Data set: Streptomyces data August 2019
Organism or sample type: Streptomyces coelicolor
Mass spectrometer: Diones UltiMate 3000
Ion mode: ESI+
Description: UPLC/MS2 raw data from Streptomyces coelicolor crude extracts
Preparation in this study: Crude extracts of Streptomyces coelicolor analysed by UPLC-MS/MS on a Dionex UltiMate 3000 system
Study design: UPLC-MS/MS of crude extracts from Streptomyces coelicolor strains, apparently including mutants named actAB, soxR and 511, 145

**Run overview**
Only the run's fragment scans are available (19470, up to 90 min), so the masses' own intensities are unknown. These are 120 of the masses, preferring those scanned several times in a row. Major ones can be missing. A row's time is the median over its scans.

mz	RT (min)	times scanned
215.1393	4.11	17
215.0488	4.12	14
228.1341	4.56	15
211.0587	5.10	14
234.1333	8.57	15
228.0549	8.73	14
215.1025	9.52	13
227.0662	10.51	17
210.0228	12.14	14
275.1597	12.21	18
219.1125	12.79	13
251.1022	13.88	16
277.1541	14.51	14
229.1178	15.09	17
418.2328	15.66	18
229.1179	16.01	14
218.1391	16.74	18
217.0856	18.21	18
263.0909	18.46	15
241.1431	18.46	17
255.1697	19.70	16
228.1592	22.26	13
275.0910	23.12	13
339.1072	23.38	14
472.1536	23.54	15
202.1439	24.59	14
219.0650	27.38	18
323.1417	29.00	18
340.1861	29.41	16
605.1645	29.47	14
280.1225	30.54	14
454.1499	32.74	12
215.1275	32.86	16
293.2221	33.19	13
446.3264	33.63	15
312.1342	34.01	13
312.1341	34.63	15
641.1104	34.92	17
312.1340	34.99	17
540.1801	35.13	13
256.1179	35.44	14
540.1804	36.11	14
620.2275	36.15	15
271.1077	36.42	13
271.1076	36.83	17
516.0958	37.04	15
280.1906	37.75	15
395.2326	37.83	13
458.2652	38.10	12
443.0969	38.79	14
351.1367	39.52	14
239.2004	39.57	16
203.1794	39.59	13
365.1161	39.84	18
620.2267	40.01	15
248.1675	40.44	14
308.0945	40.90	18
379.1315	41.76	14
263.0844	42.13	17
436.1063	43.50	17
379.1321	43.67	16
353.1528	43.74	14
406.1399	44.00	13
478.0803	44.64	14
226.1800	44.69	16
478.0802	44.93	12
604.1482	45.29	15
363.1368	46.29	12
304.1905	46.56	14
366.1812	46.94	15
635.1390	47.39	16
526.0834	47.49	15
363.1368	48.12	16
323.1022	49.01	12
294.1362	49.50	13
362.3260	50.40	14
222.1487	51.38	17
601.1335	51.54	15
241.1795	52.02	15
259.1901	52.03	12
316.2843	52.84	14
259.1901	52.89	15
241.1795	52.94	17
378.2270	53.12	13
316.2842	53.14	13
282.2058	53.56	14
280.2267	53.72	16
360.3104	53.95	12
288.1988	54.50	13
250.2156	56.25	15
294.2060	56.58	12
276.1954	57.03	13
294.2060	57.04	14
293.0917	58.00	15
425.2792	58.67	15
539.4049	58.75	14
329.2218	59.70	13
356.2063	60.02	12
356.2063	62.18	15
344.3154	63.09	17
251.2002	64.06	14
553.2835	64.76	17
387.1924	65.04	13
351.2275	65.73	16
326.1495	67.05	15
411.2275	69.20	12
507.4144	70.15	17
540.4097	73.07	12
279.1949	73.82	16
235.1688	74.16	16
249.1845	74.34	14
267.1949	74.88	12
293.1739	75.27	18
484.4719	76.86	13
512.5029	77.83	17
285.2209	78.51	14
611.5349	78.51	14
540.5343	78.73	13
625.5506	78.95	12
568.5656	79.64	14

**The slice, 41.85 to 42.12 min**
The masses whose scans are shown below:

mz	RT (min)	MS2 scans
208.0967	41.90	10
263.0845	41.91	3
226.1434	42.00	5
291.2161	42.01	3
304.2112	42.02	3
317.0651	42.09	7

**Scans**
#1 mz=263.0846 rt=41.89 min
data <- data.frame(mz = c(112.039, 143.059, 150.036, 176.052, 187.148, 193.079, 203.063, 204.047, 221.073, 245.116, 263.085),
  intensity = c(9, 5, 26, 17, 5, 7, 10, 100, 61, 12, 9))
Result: Tentative composition C13H15N2O2S+. Estimated probability 0.78.
Annotated peaks: 112.039: C5H6NO2+ | 143.059: C9H7N2+ | 150.036: C8H8NS+ | 176.052: C10H10NS+ loss of C3H5NO2 | 193.079: C10H13N2S+ loss of C3H2O2 | 203.063: C11H11N2S+ loss of C2H4O2 | 204.047: C11H10NOS+ loss of C2H5NO | 221.073: C11H13N2OS+ loss of C2H2O | 263.085: C13H15N2O2S+ precursor

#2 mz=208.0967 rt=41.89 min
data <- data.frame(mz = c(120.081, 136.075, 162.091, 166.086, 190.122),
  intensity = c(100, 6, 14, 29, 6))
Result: C11H13NO3, seen as [M+H]+. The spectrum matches N-acetylphenylalanine, CC(=O)NC(Cc1ccccc1)C(=O)O (MSI level 2). Compound class: Organic acids and derivatives / Carboxylic acids and derivatives.
Annotated peaks: 120.081: C8H10N+ phenylalanine immonium | 162.091: C10H12NO+ loss of CH2O2 | 166.086: C9H12NO2+ loss of C2H2O

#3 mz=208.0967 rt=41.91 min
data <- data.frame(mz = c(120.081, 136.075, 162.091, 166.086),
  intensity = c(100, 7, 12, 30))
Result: [M+H]+, C11H13NO3, CC(=O)NC(Cc1ccccc1)C(=O)O, N-acetylphenylalanine [level 2].
Annotated peaks: 120.081: C8H10N+ phenylalanine immonium | 162.091: C10H12NO+ loss of CH2O2 | 166.086: C9H12NO2+ loss of C2H2O

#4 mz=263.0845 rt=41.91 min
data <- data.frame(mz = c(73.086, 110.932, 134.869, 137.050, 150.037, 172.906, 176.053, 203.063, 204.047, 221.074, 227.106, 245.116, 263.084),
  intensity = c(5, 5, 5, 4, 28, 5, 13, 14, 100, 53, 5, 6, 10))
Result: Tentative composition C13H15N2O2S+. Estimated probability 0.78.
Annotated peaks: 150.037: C8H8NS+ | 176.053: C10H10NS+ loss of C3H5NO2 | 203.063: C11H11N2S+ loss of C2H4O2 | 204.047: C11H10NOS+ loss of C2H5NO | 221.074: C11H13N2OS+ loss of C2H2O | 263.084: C13H15N2O2S+ precursor

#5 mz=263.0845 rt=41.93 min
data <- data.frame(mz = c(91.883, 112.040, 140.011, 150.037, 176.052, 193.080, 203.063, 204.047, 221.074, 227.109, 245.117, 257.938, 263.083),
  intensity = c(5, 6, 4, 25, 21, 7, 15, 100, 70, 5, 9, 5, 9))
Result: Tentative composition C13H15N2O2S+. Estimated probability 0.78.
Annotated peaks: 112.040: C5H6NO2+ | 150.037: C8H8NS+ | 176.052: C10H10NS+ loss of C3H5NO2 | 203.063: C11H11N2S+ loss of C2H4O2 | 204.047: C11H10NOS+ loss of C2H5NO | 221.074: C11H13N2OS+ loss of C2H2O | 263.083: C13H15N2O2S+ precursor

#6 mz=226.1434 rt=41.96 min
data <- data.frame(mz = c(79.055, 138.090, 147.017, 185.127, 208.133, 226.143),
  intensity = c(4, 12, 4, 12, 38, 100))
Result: Ion C12H20NO3+, likely [M+H]+ of C12H19NO3; structure open. Estimated probability 0.90.
Candidates for C12H19NO3 [M+H]+, with the chance of each: 1-(2-ethyl-2-hydroxybutyl)-3,4-dimethylpyrrole-2,5-dione, CCC(O)(CC)CN1C(=O)C(C)=C(C)C1=O: 15% | CC12CCC(C(=O)N(CCO)C1=O)C2(C)C: 3% | Macromerine, COc1ccc(C(O)CN(C)C)cc1OC: 3% | something else: 79%
Annotated peaks: 138.090: C8H12NO+ loss of C4H8O2 | 208.133: C12H18NO2+ loss of H2O | 226.143: C12H20NO3+ precursor

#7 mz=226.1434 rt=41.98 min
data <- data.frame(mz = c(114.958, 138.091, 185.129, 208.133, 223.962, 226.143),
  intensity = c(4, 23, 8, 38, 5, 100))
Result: Ion C12H20NO3+, likely [M+H]+ of C12H19NO3; structure open. Estimated probability 0.90.
Candidates for C12H19NO3 [M+H]+, with the chance of each: COCCn1cc(CC(C)C)c(C(=O)O)c1: 6% | CCCC(=O)C1C(=N)C(O)C(C)(C)CC1=O (in silico): 4% | something else: 90%
Annotated peaks: 138.091: C8H12NO+ loss of C4H8O2 | 208.133: C12H18NO2+ loss of H2O | 226.143: C12H20NO3+ precursor

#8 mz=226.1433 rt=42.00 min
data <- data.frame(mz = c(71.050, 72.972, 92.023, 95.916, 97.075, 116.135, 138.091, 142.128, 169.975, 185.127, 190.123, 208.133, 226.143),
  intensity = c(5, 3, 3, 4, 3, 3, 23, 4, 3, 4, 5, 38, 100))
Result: Ion C12H20NO3+, likely [M+H]+ of C12H19NO3; structure open. Estimated probability 0.94.
Annotated peaks: 71.050: C4H7O+ | 138.091: C8H12NO+ loss of C4H8O2 | 190.123: C12H16NO+ loss of 2 H2O | 208.133: C12H18NO2+ loss of H2O | 226.143: C12H20NO3+ precursor

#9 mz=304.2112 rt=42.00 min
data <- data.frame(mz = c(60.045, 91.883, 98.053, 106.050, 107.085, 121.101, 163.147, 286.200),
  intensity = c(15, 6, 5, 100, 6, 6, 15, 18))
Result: Ion C15H30NO5+, likely [M+H]+ of C15H29NO5; structure open. Estimated probability 0.99.
Annotated peaks: 60.045: C2H6NO+ | 106.050: C3H8NO3+ | 107.085: C8H11+ | 121.101: C9H13+ | 163.147: C12H19+ | 286.200: C15H28NO4+ loss of H2O

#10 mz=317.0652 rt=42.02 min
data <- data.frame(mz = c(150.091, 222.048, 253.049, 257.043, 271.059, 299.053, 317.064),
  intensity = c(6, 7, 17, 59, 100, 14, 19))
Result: Ion formula C16H13O7+; adduct and structure open. Estimated probability 1.00.
Annotated peaks: 253.049: C15H9O4+ loss of CH2O2 + H2O | 257.043: C14H9O5+ loss of C2H4O2 | 271.059: C15H11O5+ loss of CH2O2 | 299.053: C16H11O6+ loss of H2O | 317.064: C16H13O7+ precursor

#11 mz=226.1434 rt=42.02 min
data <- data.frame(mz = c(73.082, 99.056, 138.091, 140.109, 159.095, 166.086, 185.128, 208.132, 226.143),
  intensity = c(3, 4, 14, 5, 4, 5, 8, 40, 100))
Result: Ion C12H20NO3+, likely [M+H]+ of C12H19NO3; structure open. Estimated probability 0.94.
Annotated peaks: 138.091: C8H12NO+ loss of C4H8O2 | 166.086: C9H12NO2+ loss of C3H8O | 208.132: C12H18NO2+ loss of H2O | 226.143: C12H20NO3+ precursor

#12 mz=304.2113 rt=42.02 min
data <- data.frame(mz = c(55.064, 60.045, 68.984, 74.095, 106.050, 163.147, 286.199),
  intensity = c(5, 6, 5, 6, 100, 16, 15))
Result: Ion C15H30NO5+, likely [M+H]+ of C15H29NO5; structure open. Estimated probability 0.98.
Annotated peaks: 60.045: C2H6NO+ | 74.095: C4H12N+ | 106.050: C3H8NO3+ | 163.147: C12H19+ | 286.199: C15H28NO4+ loss of H2O

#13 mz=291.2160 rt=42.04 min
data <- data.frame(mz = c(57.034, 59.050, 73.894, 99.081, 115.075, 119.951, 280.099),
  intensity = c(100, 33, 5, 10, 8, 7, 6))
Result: Ion C15H31O5+, likely [M+H]+ of C15H30O5; structure open. Estimated probability 0.90. Class: Organooxygen compounds.
Candidates, with the chance of each: C=CCOCC(C)OCC(C)OCC(C)OCC(C)O as [M+H]+: 34% | 2-[2-[2-(2-prop-2-enoxypropoxy)propoxy]propoxy]propan-1-ol, C=CCOC(C)COC(C)COC(C)COC(C)CO as [M+H]+: 12% | PPG (5), CC(O)COC(C)COC(C)COC(C)COC(C)CO as [M+H-H2O]+: 7% | something else: 47%
Annotated peaks: 57.034: C3H5O+ | 59.050: C3H7O+ | 99.081: C6H11O+ | 115.075: C6H11O2+

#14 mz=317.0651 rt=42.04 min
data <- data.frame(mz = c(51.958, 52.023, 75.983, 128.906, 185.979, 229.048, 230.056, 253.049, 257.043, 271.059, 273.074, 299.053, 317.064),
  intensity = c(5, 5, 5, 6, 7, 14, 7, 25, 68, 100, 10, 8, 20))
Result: Ion formula C16H13O7+; adduct and structure open. Estimated probability 1.00.
Annotated peaks: 229.048: C13H9O4+ loss of C3H4O3 | 253.049: C15H9O4+ loss of CH2O2 + H2O | 257.043: C14H9O5+ loss of C2H4O2 | 271.059: C15H11O5+ loss of CH2O2 | 273.074: C15H13O5+ loss of CO2 | 299.053: C16H11O6+ loss of H2O | 317.064: C16H13O7+ precursor

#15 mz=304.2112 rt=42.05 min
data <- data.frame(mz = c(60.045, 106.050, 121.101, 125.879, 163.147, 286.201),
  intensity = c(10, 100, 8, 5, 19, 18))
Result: Ion C15H30NO5+, likely [M+H]+ of C15H29NO5; structure open. Estimated probability 0.99.
Annotated peaks: 60.045: C2H6NO+ | 106.050: C3H8NO3+ | 121.101: C9H13+ | 163.147: C12H19+ | 286.201: C15H28NO4+ loss of H2O

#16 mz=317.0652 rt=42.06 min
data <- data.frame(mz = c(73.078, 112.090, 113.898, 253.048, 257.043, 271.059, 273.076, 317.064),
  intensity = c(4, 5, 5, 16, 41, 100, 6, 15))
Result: Ion formula C16H13O7+; adduct and structure open. Estimated probability 1.00.
Annotated peaks: 253.048: C15H9O4+ loss of CH2O2 + H2O | 257.043: C14H9O5+ loss of C2H4O2 | 271.059: C15H11O5+ loss of CH2O2 | 273.076: C15H13O5+ loss of CO2 | 317.064: C16H13O7+ precursor

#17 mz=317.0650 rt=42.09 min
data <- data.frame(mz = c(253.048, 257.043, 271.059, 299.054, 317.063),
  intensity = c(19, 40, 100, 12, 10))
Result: Ion formula C16H13O7+; adduct and structure open. Estimated probability 1.00.
Annotated peaks: 253.048: C15H9O4+ loss of CH2O2 + H2O | 257.043: C14H9O5+ loss of C2H4O2 | 271.059: C15H11O5+ loss of CH2O2 | 299.054: C16H11O6+ loss of H2O | 317.063: C16H13O7+ precursor

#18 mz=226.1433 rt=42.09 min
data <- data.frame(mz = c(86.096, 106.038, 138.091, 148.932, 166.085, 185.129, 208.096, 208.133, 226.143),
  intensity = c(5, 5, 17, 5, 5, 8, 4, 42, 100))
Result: Ion C12H20NO3+, likely [M+H]+ of C12H19NO3; structure open. Estimated probability 0.94.
Annotated peaks: 86.096: C5H12N+ | 138.091: C8H12NO+ loss of C4H8O2 | 166.085: C9H12NO2+ loss of C3H8O | 208.133: C12H18NO2+ loss of H2O | 226.143: C12H20NO3+ precursor

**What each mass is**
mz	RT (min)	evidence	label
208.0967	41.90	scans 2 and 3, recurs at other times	putatively N-acetylphenylalanine, C11H13NO3 [M+H]+ (perhaps background, or a peak's tail)
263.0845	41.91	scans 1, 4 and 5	tentatively C13H15N2O2S+
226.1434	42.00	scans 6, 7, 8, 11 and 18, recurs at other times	probably C12H19NO3 [M+H]+ (perhaps background, or a peak's tail)
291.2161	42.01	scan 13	probably C15H30O5 [M+H]+
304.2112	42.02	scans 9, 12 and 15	probably C15H29NO5 [M+H]+
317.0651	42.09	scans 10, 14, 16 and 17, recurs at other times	C16H13O7+ (perhaps background, or a peak's tail)